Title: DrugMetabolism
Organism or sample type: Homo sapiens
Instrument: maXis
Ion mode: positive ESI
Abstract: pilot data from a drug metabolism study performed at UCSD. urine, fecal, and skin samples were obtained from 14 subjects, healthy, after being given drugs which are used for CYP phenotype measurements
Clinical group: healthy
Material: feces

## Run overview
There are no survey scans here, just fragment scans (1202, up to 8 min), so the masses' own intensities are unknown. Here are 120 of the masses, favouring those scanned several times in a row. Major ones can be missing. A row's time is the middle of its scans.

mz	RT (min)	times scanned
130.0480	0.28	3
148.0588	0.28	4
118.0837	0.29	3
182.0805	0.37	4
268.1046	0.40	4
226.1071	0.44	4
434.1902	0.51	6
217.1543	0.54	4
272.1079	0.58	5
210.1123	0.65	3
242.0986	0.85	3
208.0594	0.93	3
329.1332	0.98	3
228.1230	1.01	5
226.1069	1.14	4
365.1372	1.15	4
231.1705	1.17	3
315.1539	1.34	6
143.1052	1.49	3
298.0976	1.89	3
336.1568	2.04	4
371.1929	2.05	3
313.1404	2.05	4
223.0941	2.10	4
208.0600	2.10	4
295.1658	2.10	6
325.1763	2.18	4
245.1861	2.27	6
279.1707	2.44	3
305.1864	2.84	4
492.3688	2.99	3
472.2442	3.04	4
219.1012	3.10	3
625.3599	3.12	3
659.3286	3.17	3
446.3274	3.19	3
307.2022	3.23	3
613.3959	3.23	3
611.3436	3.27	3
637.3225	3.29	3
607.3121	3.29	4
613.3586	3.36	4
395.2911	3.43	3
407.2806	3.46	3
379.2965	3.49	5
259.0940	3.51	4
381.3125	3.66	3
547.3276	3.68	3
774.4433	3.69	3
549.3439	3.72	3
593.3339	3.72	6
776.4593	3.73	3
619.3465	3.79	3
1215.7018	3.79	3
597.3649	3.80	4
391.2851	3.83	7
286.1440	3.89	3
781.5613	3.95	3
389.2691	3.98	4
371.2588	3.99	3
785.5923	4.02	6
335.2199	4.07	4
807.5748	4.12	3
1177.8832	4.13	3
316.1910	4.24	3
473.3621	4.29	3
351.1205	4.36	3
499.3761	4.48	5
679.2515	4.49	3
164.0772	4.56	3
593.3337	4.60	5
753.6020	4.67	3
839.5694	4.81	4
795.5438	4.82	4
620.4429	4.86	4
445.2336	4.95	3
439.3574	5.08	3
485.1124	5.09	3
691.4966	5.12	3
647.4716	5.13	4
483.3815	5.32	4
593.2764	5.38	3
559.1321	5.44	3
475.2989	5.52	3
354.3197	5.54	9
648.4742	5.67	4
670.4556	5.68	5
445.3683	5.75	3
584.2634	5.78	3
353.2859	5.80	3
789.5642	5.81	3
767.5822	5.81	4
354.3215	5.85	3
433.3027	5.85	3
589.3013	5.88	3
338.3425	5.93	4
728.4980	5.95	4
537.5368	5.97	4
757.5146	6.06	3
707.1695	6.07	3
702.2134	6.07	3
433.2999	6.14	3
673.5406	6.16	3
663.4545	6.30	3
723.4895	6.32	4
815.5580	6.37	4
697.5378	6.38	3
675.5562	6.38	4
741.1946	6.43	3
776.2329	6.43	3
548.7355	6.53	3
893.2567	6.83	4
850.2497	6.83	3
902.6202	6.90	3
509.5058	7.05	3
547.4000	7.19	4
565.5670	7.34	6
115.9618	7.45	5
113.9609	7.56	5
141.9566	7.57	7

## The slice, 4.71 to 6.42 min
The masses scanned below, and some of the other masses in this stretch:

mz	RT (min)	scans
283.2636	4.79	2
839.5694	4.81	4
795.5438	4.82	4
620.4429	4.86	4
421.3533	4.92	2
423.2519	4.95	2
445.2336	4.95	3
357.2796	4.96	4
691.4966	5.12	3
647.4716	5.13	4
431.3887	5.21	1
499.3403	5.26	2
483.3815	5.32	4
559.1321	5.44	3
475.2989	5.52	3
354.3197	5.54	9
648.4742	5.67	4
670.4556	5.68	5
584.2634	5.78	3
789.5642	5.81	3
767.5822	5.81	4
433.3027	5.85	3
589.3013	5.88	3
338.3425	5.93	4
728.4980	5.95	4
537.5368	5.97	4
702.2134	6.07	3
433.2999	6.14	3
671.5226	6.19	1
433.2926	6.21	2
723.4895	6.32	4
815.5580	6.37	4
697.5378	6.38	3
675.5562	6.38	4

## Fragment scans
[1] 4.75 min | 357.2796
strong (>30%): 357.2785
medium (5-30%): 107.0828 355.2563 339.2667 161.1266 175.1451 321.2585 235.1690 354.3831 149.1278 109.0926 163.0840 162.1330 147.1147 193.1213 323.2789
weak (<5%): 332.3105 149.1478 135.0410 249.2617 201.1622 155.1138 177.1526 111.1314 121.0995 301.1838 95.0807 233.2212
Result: Ion formula probably C24H37O2+.

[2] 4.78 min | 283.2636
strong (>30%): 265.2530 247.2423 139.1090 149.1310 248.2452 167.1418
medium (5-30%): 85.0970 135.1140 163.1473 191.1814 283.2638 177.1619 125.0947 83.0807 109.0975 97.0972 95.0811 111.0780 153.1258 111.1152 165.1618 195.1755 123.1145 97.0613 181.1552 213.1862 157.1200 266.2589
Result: Likely formula C18H34O2 ([M+H]+, ion C18H35O2+).

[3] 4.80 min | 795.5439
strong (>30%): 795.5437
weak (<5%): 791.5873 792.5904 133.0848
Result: Ion formula probably C39H80NaO14+. Another ion of the same compound would help confirm this.

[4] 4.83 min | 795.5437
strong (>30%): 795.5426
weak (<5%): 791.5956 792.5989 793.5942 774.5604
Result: Ion formula probably C39H80NaO14+. Another ion of the same compound would help confirm this.

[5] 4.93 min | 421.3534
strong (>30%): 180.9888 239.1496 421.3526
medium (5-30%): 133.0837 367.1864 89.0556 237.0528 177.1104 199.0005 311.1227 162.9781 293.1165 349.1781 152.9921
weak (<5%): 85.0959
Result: Likely formula C23H48O6 ([M+H]+, ion C23H49O6+). Much of the strong signal is not assigned to this ion.

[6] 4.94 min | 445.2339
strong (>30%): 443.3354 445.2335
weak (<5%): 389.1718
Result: The ion is C20H39NaO7P+. Another ion of the same compound would help confirm this. Much of the strong signal is not assigned to this ion.

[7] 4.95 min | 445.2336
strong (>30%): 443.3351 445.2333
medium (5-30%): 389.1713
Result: The ion is C20H39NaO7P+. Another ion of the same compound would help confirm this. Much of the strong signal is not assigned to this ion.

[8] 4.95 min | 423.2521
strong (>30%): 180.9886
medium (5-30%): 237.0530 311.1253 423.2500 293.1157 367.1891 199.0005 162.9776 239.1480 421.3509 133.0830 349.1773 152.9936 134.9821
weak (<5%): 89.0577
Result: [M+H]+ of C20H39O7P, probably dibutyl 2-dibutoxyphosphorylbutanedioate, CCCCOC(=O)CC(C(=O)OCCCC)P(=O)(OCCCC)OCCCC.
Assigned peaks: m/z 423.2500 C20H40O7P+ (precursor); m/z 367.1891 C16H32O7P+; m/z 349.1773 C16H30O6P+; m/z 311.1253 C12H24O7P+; m/z 293.1157 C12H22O6P+; m/z 180.9886 C4H6O6P+; m/z 162.9776 C4H4O5P+; m/z 152.9936 C3H6O5P+
Structure candidates for C20H39O7P [M+H]+, most likely first: dibutyl 2-dibutoxyphosphorylbutanedioate, CCCCOC(=O)CC(C(=O)OCCCC)P(=O)(OCCCC)OCCCC: 0.76; not listed: 0.24

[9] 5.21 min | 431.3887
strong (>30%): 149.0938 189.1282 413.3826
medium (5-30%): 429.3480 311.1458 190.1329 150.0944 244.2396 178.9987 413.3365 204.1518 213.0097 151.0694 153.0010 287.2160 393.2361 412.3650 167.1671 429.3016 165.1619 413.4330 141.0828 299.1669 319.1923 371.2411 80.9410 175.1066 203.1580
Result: Ion formula probably C29H51O2+. A better scan would help confirm this. Much of the strong signal is not assigned to this ion.

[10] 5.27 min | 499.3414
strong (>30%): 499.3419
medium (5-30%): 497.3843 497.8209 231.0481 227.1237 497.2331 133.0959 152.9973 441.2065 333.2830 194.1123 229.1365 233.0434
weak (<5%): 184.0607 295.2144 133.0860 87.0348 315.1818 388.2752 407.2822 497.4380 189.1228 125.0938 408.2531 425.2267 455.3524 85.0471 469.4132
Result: Precursor loses CO2 to 455.3524. By mass alone: 133.0959 C5H13N2O2+, 133.0860 C6H13O3+. Possible markers: 133.0860 (polyethylene glycol unit).

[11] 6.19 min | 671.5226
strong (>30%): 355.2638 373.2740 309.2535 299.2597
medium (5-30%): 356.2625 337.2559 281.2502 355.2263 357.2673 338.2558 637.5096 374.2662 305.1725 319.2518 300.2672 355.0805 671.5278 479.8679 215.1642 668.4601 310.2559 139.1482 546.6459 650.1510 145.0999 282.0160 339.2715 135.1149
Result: Likely formula C42H70O6 ([M+H]+, ion C42H71O6+). A better scan would help confirm this.
Assigned peaks: m/z 671.5278 C42H71O6+ (precursor); m/z 373.2740 C24H37O3+; m/z 355.2638 C24H35O2+; m/z 355.2263 C23H31O3+; m/z 337.2559 C17H37O6+; m/z 305.1725 C18H25O4+; m/z 215.1642 C12H23O3+; m/z 145.0999 C11H13+; m/z 139.1482 C10H19+

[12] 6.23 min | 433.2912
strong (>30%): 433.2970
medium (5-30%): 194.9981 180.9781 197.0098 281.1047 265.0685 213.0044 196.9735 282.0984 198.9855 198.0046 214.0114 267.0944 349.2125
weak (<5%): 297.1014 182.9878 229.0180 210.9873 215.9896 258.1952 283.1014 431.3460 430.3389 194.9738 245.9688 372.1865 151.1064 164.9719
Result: By mass alone: 151.1064 C5H15N2O3+.

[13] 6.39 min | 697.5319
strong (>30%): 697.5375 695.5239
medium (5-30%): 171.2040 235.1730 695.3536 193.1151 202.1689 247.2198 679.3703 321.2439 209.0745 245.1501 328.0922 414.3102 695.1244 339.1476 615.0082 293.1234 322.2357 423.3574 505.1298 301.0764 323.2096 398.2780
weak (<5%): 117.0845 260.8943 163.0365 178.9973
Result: Ion formula probably C42H74NaO6+. Another ion of the same compound would help confirm this.

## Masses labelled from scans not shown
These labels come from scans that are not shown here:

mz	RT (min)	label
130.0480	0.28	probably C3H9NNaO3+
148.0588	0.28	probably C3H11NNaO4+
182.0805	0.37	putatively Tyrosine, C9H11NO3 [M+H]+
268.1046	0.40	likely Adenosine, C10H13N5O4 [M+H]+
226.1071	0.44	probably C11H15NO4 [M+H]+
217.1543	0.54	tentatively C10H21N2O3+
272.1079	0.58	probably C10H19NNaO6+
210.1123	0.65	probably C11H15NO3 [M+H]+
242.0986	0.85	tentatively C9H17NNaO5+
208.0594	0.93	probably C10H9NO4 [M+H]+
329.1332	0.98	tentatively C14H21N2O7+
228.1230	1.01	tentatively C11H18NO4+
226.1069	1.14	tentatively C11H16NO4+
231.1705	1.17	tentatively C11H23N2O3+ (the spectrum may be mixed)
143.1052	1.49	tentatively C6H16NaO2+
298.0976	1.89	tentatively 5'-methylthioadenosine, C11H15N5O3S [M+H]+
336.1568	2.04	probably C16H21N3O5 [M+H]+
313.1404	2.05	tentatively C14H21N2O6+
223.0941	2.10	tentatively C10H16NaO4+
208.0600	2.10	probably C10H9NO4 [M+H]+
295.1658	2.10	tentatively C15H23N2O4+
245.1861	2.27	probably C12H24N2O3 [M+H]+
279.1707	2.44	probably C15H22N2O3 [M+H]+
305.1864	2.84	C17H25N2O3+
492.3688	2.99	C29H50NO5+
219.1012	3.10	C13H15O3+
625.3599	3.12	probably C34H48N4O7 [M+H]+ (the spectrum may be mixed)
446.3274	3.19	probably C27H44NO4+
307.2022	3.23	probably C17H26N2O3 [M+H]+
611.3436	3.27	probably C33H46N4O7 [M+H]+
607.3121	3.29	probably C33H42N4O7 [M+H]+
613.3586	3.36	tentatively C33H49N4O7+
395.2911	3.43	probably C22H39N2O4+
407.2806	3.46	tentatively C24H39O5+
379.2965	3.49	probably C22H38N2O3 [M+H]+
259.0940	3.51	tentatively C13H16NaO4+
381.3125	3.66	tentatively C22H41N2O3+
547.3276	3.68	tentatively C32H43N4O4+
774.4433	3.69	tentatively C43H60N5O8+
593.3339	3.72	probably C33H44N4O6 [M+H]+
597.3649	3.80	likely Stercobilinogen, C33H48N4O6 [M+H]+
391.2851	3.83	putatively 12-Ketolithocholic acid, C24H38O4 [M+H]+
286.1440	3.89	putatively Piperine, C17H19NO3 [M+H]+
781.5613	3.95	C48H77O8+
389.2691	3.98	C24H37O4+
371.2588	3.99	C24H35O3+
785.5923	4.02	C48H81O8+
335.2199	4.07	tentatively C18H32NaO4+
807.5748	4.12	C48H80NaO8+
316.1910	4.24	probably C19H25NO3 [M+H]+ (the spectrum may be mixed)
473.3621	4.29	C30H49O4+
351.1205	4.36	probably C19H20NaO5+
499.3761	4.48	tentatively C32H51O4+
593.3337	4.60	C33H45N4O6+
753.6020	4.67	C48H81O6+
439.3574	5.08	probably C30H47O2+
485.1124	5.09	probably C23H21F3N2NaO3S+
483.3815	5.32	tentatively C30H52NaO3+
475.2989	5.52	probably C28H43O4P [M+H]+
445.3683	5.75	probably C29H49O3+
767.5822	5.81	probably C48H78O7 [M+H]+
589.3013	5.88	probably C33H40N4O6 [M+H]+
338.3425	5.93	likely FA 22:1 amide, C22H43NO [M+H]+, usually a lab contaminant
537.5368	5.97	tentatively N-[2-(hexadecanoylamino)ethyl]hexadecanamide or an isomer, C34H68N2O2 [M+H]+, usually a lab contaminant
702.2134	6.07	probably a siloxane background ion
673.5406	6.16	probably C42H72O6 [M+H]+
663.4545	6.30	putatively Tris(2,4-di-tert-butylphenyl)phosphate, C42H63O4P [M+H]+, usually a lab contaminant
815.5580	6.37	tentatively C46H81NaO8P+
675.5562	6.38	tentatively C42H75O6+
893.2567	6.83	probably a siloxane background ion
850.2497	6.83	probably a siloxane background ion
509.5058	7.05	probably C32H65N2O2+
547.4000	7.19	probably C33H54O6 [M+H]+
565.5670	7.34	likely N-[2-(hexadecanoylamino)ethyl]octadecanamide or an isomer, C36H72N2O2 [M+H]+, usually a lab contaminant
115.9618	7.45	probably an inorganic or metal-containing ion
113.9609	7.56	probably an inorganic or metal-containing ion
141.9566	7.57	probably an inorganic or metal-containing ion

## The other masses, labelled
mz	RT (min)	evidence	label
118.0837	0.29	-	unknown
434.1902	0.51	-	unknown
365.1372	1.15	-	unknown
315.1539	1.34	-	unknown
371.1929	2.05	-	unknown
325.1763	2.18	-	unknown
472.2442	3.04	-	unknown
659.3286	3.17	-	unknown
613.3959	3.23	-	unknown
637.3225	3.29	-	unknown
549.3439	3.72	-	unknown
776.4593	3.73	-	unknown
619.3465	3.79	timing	probably [M+Na]+ of the molecule that gives 597.3649 (likely Stercobilinogen)
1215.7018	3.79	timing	probably [2M+Na]+ of the molecule that gives 597.3649 (likely Stercobilinogen)
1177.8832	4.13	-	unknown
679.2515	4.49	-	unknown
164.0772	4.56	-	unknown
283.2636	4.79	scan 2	probably C18H34O2 [M+H]+
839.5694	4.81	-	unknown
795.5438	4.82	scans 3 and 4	tentatively C39H80NaO14+
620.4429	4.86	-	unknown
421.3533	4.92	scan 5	probably C23H48O6 [M+H]+ (the spectrum may be mixed)
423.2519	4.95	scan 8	likely dibutyl 2-dibutoxyphosphorylbutanedioate, C20H39O7P [M+H]+, usually a lab contaminant
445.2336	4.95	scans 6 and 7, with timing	probably [M+Na]+ of the molecule that gives 423.2519 (likely dibutyl 2-dibutoxyphosphorylbutanedioate), usually a lab contaminant
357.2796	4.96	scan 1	tentatively C24H37O2+
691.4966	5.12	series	likely an ethoxylated polymer, in a series 44.026 Da apart in neutral mass
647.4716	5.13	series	likely an ethoxylated polymer, in a series 44.026 Da apart in neutral mass
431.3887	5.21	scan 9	tentatively C29H51O2+ (the spectrum may be mixed)
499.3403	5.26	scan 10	unknown
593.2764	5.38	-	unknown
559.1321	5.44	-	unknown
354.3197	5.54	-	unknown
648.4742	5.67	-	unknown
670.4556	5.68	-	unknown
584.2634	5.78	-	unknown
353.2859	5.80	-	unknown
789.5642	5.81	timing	probably [M+Na]+ of the molecule that gives 767.5822 (C48H78O7)
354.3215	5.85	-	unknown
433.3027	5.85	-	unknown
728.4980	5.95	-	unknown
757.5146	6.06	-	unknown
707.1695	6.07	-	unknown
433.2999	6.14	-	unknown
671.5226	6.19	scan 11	probably C42H70O6 [M+H]+
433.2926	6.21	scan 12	unknown
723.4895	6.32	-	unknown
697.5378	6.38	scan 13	tentatively C42H74NaO6+
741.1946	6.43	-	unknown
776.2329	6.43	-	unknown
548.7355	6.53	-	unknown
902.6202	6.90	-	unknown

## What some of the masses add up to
- At 3.80 min, 3 masses probably come from one molecule, likely Stercobilinogen (C33H48N4O6): 597.3649 [M+H]+, 619.3465 [M+Na]+ and 1215.7018 [2M+Na]+.
- At 4.95 min, 2 masses probably come from one molecule, likely dibutyl 2-dibutoxyphosphorylbutanedioate (C20H39O7P), usually a lab contaminant: 423.2519 [M+H]+ and 445.2336 [M+Na]+.
- At 5.81 min, 2 masses probably come from one molecule, C48H78O7: 767.5822 [M+H]+ and 789.5642 [M+Na]+.